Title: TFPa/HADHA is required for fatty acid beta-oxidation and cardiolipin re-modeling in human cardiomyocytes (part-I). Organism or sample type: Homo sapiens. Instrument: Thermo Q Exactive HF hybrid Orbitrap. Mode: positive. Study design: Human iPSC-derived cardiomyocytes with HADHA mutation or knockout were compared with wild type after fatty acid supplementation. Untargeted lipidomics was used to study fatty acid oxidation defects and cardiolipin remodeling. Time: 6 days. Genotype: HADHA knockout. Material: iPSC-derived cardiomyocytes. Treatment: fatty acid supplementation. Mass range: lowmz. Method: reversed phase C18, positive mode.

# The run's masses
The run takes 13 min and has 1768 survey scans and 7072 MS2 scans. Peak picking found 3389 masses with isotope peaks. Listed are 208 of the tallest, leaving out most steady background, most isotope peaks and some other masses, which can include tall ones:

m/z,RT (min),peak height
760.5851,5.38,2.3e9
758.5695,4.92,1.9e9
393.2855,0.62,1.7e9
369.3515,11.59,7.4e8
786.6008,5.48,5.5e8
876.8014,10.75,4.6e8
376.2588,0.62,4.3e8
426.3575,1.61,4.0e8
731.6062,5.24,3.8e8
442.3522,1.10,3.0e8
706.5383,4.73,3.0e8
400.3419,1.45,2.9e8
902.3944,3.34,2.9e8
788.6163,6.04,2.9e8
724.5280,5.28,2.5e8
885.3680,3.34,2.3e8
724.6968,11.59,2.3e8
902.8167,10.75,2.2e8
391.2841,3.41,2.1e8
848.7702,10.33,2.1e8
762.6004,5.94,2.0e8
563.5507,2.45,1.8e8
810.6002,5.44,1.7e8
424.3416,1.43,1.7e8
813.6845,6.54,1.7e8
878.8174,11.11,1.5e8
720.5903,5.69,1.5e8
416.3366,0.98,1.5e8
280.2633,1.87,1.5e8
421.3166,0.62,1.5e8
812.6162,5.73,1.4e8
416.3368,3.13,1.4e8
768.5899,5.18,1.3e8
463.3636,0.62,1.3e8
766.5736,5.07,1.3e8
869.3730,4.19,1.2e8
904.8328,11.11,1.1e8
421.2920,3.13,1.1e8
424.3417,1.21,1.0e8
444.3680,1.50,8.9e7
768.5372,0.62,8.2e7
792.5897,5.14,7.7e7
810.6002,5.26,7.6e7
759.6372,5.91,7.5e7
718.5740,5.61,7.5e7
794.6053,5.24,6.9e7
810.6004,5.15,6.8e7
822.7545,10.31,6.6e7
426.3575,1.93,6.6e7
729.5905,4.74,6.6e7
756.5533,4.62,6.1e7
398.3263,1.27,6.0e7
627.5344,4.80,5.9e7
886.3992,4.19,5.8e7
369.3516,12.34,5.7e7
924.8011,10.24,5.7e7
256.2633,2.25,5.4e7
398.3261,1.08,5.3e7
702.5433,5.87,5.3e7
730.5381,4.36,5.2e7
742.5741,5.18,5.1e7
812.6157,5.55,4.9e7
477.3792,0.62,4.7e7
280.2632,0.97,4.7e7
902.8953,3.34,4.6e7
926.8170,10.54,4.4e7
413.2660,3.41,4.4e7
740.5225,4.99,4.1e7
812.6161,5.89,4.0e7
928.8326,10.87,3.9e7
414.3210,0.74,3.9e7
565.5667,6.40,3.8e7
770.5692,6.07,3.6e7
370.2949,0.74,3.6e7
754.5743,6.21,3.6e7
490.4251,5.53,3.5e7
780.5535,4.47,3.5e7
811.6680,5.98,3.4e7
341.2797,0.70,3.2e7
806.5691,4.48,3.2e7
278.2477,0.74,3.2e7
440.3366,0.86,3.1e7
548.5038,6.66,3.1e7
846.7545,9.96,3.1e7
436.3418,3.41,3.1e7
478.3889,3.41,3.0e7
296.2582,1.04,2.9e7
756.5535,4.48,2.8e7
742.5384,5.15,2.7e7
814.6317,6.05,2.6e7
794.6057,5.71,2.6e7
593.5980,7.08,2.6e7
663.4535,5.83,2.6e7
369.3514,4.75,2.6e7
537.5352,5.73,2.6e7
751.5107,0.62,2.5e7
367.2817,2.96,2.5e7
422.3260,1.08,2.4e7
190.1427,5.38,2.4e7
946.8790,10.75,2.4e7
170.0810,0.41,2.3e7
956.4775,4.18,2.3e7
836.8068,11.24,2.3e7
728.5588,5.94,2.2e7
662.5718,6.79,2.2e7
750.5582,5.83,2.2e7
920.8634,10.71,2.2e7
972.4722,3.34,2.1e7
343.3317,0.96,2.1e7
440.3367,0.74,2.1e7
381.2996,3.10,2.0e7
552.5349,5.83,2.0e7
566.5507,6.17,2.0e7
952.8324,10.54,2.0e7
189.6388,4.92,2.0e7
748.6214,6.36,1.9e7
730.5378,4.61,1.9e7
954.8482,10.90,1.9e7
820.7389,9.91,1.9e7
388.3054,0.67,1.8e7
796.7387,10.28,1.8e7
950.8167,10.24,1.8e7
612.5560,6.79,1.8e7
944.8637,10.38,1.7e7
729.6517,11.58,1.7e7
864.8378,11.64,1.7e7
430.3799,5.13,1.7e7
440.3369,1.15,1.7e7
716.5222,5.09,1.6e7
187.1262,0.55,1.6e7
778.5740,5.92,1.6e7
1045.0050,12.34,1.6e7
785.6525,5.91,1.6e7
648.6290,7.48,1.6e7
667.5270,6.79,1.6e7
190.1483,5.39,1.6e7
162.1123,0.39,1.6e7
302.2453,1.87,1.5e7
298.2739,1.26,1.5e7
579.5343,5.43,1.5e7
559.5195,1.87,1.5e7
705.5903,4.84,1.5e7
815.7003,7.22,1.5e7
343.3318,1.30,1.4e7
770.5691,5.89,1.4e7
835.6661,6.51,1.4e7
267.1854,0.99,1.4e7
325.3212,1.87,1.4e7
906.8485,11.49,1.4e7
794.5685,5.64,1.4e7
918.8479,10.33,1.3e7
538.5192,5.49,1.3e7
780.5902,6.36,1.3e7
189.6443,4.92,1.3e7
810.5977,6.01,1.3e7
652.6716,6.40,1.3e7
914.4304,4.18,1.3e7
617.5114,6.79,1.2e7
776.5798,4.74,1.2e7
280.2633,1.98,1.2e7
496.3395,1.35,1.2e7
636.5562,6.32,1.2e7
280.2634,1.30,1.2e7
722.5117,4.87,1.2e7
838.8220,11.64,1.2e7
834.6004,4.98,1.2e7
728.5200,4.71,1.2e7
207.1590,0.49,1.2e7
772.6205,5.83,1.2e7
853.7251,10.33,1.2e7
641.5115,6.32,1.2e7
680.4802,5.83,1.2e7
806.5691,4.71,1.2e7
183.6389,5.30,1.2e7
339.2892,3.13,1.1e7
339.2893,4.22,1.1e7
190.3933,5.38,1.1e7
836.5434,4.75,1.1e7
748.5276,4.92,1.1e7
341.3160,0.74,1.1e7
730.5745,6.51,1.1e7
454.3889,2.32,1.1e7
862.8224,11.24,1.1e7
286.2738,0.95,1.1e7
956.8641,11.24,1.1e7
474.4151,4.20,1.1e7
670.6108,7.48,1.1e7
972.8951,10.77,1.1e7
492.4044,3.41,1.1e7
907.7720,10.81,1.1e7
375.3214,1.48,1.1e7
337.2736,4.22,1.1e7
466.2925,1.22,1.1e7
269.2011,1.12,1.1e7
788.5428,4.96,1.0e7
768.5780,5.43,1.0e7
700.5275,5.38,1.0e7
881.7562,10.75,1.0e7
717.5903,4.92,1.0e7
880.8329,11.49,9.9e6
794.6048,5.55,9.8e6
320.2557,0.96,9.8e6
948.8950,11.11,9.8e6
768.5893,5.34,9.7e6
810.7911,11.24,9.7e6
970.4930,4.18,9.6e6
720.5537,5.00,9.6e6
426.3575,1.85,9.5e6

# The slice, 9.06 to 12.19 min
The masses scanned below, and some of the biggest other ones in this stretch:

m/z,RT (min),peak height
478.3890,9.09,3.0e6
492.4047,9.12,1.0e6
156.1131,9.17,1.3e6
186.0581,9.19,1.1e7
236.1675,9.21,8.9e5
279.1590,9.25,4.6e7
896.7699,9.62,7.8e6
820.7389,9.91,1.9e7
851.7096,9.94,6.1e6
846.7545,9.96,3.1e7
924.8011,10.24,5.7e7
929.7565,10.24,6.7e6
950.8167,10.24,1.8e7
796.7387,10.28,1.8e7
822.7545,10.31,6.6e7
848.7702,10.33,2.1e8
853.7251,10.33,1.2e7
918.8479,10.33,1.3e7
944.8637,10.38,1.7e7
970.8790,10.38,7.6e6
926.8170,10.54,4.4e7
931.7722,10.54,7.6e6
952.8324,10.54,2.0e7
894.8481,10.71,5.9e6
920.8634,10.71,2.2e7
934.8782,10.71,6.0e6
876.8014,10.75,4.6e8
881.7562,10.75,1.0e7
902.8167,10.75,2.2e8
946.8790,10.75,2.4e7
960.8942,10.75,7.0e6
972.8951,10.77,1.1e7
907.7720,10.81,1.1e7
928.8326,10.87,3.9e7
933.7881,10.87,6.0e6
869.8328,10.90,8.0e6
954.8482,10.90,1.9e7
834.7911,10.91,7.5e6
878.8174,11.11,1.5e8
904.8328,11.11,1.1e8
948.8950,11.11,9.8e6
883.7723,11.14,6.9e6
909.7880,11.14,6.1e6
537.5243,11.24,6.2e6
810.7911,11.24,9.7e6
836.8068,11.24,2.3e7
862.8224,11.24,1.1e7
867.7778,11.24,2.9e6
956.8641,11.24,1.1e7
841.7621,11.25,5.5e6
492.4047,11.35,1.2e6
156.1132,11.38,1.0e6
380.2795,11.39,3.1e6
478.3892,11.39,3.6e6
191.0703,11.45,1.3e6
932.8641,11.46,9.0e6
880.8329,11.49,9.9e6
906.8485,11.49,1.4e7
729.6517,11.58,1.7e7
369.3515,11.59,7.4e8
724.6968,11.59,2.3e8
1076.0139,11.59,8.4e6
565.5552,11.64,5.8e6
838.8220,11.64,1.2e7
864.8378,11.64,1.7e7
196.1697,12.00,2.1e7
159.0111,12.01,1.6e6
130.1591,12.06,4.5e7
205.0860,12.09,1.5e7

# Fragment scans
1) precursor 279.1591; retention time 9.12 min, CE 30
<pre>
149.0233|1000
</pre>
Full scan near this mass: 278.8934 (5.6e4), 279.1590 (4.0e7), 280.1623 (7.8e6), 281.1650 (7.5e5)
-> [M+H]+ of C16H22O4; a weak lead is Dibutyl phthalate, CCCCOC(=O)c1ccccc1C(=O)OCCCC or something close to it.
Candidates for C16H22O4 [M+H]+, with the chance of each:
Dibutyl phthalate, CCCCOC(=O)c1ccccc1C(=O)OCCCC: 44%
Diisobutyl phthalate, CC(C)COC(=O)c1ccccc1C(=O)OCC(C)C: 6%
Octyl hydrogen phthalate, CCCCCCCCOC(=O)c1ccccc1C(=O)O: 5%
not listed: 45%

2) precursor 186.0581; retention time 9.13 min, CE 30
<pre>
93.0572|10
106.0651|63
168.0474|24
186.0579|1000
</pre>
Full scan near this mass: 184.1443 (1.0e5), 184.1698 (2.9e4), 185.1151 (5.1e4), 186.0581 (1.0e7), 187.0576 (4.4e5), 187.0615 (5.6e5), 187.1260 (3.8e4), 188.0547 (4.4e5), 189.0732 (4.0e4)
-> Neutral losses: H2O to 168.0474. Tentative composition C8H12NO2S+. This spectrum alone may not be enough to confirm it.

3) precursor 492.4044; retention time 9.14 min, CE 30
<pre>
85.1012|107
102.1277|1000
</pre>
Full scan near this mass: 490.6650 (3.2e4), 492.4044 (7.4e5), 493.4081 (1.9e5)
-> Tentative composition C30H54NO4+.

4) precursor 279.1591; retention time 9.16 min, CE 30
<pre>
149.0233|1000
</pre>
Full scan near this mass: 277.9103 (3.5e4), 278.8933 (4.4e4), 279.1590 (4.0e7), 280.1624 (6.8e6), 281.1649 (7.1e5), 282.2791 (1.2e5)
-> [M+H]+ of C16H22O4; a weak lead is Dibutyl phthalate, CCCCOC(=O)c1ccccc1C(=O)OCCCC or something close to it. Class: Benzene and substituted derivatives.
Candidates for C16H22O4 [M+H]+, with the chance of each:
Dibutyl phthalate, CCCCOC(=O)c1ccccc1C(=O)OCCCC: 44%
Diisobutyl phthalate, CC(C)COC(=O)c1ccccc1C(=O)OCC(C)C: 6%
Octyl hydrogen phthalate, CCCCCCCCOC(=O)c1ccccc1C(=O)O: 5%
not listed: 45%

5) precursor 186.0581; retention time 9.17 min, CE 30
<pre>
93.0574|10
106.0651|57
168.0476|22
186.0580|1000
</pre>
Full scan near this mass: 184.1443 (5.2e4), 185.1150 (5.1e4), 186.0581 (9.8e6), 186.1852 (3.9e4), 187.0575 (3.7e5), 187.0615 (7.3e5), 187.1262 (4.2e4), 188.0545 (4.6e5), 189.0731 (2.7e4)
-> Neutral losses: H2O to 168.0476. Tentative composition C8H12NO2S+. This spectrum alone may not be enough to confirm it.

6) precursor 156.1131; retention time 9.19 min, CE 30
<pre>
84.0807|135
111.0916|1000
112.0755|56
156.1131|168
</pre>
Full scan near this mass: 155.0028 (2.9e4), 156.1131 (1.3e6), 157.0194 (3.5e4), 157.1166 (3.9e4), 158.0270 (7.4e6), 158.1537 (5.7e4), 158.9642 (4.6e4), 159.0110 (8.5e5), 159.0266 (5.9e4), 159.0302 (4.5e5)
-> Neutral losses: CH3NO to 111.0916. Assigned product ions: 111.0916 C6H11N2+, 84.0807 C5H10N+. Likely formula C7H13N3O ([M+H]+, ion C7H14N3O+). Class: Carboxylic acids and derivatives.

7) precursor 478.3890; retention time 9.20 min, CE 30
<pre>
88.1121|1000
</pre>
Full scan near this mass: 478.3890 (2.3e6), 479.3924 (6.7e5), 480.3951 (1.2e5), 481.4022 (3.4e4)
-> Tentative composition C29H52NO4+.

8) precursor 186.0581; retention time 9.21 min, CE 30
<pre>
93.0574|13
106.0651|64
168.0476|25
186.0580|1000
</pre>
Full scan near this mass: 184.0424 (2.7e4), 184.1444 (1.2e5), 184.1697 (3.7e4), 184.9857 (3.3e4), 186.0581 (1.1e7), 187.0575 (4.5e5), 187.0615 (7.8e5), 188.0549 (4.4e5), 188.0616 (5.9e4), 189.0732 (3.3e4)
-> Neutral losses: H2O to 168.0476. Tentative composition C8H12NO2S+. This spectrum alone may not be enough to confirm it.

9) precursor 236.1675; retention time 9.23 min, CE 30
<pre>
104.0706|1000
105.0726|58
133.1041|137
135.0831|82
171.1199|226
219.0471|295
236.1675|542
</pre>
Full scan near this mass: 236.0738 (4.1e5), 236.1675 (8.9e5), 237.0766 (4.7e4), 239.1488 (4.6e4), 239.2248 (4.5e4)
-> Tentative formulas, best first: C11H26NO2S+ 0.51. Assuming C11H26NO2S+: fragments: 171.1199 C10H19S+, 135.0831 C6H15OS+, 133.1041 C7H17S+, 104.0706 C4H10NO2+.

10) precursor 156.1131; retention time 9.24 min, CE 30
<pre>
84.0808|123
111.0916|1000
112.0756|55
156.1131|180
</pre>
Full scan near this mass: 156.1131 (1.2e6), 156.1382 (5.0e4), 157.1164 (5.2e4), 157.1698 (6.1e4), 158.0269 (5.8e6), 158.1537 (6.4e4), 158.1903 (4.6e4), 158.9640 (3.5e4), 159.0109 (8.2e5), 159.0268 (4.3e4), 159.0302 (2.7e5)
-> Neutral losses: CH3NO to 111.0916. Peaks explained: 112.0756 C6H10NO+, 111.0916 C6H11N2+, 84.0808 C5H10N+. Likely formula C7H13N3O ([M+H]+, ion C7H14N3O+). Class: Carboxylic acids and derivatives.

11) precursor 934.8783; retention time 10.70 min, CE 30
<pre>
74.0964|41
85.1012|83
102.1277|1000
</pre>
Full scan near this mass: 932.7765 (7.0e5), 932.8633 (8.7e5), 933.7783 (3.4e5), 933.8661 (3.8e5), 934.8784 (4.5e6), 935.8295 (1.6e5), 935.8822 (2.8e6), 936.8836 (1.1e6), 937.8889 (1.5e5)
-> Fragments with one fitting formula: 102.1277 C6H16N+, 85.1012 C6H13+.

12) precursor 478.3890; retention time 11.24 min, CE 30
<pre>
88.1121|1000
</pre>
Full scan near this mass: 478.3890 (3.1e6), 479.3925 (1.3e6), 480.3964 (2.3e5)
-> Tentative composition C29H52NO4+.

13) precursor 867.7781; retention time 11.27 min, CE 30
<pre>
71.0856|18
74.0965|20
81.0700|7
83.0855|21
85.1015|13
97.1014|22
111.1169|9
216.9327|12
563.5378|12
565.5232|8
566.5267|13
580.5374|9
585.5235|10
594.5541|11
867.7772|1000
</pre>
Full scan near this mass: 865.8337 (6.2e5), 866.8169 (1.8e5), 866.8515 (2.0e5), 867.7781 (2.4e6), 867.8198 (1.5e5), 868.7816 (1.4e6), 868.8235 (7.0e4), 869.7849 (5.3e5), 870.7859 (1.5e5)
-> Tentative composition C55H104NaO5+.

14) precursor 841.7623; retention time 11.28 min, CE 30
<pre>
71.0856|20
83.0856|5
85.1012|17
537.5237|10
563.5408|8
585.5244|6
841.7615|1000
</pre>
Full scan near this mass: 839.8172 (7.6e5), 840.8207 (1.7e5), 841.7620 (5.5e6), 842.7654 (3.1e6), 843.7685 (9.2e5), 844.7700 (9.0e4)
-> Likely formula C53H102O5 ([M+Na]+, ion C53H102NaO5+). Class: Glycerolipids.

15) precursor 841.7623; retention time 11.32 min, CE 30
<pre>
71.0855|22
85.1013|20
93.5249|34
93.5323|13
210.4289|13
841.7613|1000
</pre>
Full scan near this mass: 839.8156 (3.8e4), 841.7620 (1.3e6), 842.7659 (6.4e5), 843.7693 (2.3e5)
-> Composition C53H102NaO5+; not identified further. This ion alone may not settle the call.

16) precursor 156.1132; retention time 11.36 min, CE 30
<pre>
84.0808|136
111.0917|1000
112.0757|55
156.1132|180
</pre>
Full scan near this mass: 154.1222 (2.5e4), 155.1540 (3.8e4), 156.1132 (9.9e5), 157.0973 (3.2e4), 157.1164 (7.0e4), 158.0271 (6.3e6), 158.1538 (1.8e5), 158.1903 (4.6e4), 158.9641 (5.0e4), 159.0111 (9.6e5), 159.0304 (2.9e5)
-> Neutral losses: CH3NO to 111.0917. Likely formula C7H13N3O ([M+H]+, ion C7H14N3O+).

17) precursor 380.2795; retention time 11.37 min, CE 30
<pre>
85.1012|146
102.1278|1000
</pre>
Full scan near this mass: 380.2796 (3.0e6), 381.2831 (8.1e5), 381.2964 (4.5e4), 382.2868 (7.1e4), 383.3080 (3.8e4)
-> Assigned ions: 102.1278 C6H16N+, 85.1012 C6H13+. Tentative composition C22H38NO4+.

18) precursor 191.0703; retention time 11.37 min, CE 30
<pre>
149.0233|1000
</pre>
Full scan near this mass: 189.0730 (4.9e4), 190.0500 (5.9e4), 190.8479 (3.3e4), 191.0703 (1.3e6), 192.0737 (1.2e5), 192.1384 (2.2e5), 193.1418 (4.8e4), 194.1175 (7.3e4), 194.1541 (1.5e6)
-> Neutral losses: C3H6 to 149.0233. Composition C11H11O3+; not identified further.
Candidates for C11H12O4 [M+H-H2O]+, with the chance of each:
2-propoxycarbonylbenzoic acid, CCCOC(=O)c1ccccc1C(=O)O: 40%
not listed: 60%

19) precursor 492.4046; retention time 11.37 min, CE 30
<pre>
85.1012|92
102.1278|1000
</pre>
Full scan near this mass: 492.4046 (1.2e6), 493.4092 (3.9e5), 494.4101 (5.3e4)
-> Tentative composition C30H54NO4+.

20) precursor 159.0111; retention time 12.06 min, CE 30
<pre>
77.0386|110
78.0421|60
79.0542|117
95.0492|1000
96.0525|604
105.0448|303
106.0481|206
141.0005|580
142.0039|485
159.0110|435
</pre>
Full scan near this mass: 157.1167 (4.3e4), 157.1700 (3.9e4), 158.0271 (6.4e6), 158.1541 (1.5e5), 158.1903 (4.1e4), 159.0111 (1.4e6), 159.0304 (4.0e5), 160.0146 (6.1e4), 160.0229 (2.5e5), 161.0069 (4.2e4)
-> Assigned ions: 141.0005 C6H5O2S+, 95.0492 C6H7O+, 79.0542 C6H7+. [M+H]+ of C6H6O3S: Benzenesulfonic acid, O=S(=O)(O)c1ccccc1. Class: Benzene and substituted derivatives.
Candidates for C6H6O3S [M+H]+, with the chance of each:
Benzenesulfonic acid, O=S(=O)(O)c1ccccc1: 96%
not listed: 4%

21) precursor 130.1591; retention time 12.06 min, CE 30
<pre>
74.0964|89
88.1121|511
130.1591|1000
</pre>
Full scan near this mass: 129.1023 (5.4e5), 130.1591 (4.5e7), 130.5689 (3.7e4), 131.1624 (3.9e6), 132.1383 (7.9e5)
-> Peaks explained: 88.1121 C5H14N+, 74.0964 C4H12N+. Composition C8H20N+; not identified further. Class: Organonitrogen compounds.

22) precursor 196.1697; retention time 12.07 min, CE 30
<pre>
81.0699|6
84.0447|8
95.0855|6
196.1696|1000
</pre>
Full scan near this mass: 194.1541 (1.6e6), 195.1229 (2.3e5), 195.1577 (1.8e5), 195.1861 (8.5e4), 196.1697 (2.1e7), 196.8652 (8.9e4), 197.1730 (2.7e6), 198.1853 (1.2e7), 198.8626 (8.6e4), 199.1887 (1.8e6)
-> Composition C12H22NO+; not identified further.

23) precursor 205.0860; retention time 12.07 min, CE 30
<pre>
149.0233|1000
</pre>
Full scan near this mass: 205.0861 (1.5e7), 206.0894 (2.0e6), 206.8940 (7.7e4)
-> Composition C12H13O3+; not identified further.

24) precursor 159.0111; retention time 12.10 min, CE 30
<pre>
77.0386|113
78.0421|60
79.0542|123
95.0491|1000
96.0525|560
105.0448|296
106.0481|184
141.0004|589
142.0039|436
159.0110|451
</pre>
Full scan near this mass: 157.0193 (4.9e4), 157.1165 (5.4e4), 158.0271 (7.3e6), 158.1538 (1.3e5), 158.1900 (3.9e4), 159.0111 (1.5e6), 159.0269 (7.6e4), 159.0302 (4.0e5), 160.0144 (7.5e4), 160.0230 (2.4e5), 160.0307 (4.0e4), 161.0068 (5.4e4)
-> [M+H]+ of C6H6O3S: Benzenesulfonic acid, O=S(=O)(O)c1ccccc1. Class: Benzene and substituted derivatives.
Candidates for C6H6O3S [M+H]+, with the chance of each:
Benzenesulfonic acid, O=S(=O)(O)c1ccccc1: 96%
not listed: 4%

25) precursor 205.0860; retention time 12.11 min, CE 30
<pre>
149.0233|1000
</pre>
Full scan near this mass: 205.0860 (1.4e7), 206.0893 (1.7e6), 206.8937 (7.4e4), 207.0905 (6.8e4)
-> Composition C12H13O3+; not identified further.

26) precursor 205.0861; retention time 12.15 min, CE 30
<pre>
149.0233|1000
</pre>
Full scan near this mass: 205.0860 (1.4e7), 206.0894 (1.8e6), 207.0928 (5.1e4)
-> Composition C12H13O3+; not identified further.

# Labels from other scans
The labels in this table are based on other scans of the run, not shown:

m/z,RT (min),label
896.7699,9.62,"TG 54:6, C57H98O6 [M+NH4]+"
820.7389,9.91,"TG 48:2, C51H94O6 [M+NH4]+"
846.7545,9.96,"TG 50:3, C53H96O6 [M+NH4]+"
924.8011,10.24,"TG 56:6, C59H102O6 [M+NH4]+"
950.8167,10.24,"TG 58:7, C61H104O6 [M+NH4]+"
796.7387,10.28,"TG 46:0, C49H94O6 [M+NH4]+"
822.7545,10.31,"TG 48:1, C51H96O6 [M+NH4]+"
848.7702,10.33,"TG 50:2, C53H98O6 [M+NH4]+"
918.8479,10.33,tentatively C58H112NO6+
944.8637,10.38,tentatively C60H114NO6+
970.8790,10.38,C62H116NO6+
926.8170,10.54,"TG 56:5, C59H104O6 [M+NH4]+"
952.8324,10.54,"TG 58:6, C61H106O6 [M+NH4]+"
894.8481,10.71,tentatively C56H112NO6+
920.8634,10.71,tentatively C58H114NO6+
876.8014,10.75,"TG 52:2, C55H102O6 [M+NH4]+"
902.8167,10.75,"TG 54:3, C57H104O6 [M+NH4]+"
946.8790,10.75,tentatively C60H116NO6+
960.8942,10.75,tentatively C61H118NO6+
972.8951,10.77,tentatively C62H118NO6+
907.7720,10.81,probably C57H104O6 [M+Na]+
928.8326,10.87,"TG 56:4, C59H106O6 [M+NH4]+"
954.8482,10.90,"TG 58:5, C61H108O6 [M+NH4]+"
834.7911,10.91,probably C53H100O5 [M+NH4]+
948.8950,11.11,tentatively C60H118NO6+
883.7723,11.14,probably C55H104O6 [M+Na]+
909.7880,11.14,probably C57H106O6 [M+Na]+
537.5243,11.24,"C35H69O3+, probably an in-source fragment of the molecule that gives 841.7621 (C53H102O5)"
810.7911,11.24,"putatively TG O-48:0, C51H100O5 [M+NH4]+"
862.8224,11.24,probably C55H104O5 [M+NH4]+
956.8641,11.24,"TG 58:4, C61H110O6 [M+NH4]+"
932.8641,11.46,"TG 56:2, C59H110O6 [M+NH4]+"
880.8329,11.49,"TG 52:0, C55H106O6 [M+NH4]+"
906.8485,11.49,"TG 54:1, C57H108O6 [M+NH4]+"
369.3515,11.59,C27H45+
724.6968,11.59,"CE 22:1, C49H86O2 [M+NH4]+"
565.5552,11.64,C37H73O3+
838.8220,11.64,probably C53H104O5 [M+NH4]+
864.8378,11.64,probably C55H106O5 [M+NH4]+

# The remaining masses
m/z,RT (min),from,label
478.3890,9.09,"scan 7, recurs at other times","tentatively C29H52NO4+ (perhaps background, or a peak's tail)"
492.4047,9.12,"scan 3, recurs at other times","tentatively C30H54NO4+ (perhaps background, or a peak's tail)"
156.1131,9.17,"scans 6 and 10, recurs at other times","probably C7H13N3O [M+H]+ (perhaps background, or a peak's tail)"
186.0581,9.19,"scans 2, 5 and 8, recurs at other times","tentatively C8H12NO2S+ (perhaps background, or a peak's tail)"
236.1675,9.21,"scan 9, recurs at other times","unassigned (perhaps background, or a peak's tail)"
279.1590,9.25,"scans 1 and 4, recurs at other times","tentatively Dibutyl phthalate or an isomer, C16H22O4 [M+H]+, usually a lab contaminant (perhaps background, or a peak's tail)"
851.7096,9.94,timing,probably [M+Na]+ of the molecule that gives 846.7545 (TG 50:3)
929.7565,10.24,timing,probably [M+Na]+ of the molecule that gives 924.8011 (TG 56:6)
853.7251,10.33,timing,probably [M+Na]+ of the molecule that gives 848.7702 (TG 50:2)
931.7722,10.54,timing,probably [M+Na]+ of the molecule that gives 926.8170 (TG 56:5)
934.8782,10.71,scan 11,unassigned
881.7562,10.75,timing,probably [M+Na]+ of the molecule that gives 876.8014 (TG 52:2)
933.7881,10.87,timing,probably [M+Na]+ of the molecule that gives 928.8326 (TG 56:4)
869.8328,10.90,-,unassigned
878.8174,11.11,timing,probably [M+NH4]+ of the molecule that gives 883.7723 (C55H104O6)
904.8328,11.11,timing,probably [M+NH4]+ of the molecule that gives 909.7880 (C57H106O6)
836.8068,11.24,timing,probably [M+NH4]+ of the molecule that gives 841.7621 (C53H102O5)
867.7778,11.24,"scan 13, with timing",probably [M+Na]+ of the molecule that gives 862.8224 (C55H104O5)
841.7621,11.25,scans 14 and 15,probably C53H102O5 [M+Na]+
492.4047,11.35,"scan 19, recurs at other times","tentatively C30H54NO4+ (perhaps background, or a peak's tail)"
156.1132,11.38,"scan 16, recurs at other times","probably C7H13N3O [M+H]+ (perhaps background, or a peak's tail)"
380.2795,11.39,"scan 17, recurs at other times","tentatively C22H38NO4+ (perhaps background, or a peak's tail)"
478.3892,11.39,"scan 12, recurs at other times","tentatively C29H52NO4+ (perhaps background, or a peak's tail)"
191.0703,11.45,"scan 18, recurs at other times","C11H11O3+ (perhaps background, or a peak's tail)"
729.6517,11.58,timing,probably [M+Na]+ of the molecule that gives 724.6968 (CE 22:1)
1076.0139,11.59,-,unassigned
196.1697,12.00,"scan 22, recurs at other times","C12H22NO+ (perhaps background, or a peak's tail)"
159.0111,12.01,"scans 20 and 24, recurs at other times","Benzenesulfonic acid, C6H6O3S [M+H]+, usually a lab contaminant (perhaps background, or a peak's tail)"
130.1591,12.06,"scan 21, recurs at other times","C8H20N+ (perhaps background, or a peak's tail)"
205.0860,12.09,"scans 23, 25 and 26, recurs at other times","C12H13O3+ (perhaps background, or a peak's tail)"

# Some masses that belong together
- At 9.96 min, 2 masses probably come from one molecule, TG 50:3 (C53H96O6): 846.7545 [M+NH4]+ and 851.7096 [M+Na]+.
- At 10.24 min, 2 masses probably come from one molecule, TG 56:6 (C59H102O6): 924.8011 [M+NH4]+ and 929.7565 [M+Na]+.
- At 10.33 min, 2 masses probably come from one molecule, TG 50:2 (C53H98O6): 848.7702 [M+NH4]+ and 853.7251 [M+Na]+.
- At 10.54 min, 2 masses probably come from one molecule, TG 56:5 (C59H104O6): 926.8170 [M+NH4]+ and 931.7722 [M+Na]+.
- At 10.75 min, 2 masses probably come from one molecule, TG 52:2 (C55H102O6): 876.8014 [M+NH4]+ and 881.7562 [M+Na]+.
- At 10.87 min, 2 masses probably come from one molecule, TG 56:4 (C59H106O6): 928.8326 [M+NH4]+ and 933.7881 [M+Na]+.
- At 11.14 min, 2 masses probably come from one molecule, C55H104O6: 883.7723 [M+Na]+ and 878.8174 [M+NH4]+.
- At 11.14 min, 2 masses probably come from one molecule, C57H106O6: 909.7880 [M+Na]+ and 904.8328 [M+NH4]+.
- At 11.24 min, 2 masses probably come from one molecule, C55H104O5: 862.8224 [M+NH4]+ and 867.7778 [M+Na]+.
- At 11.25 min, 3 masses probably come from one molecule, C53H102O5: 841.7621 [M+Na]+, 836.8068 [M+NH4]+ and 537.5243 fragment.
- At 11.59 min, 2 masses probably come from one molecule, CE 22:1 (C49H86O2): 724.6968 [M+NH4]+ and 729.6517 [M+Na]+.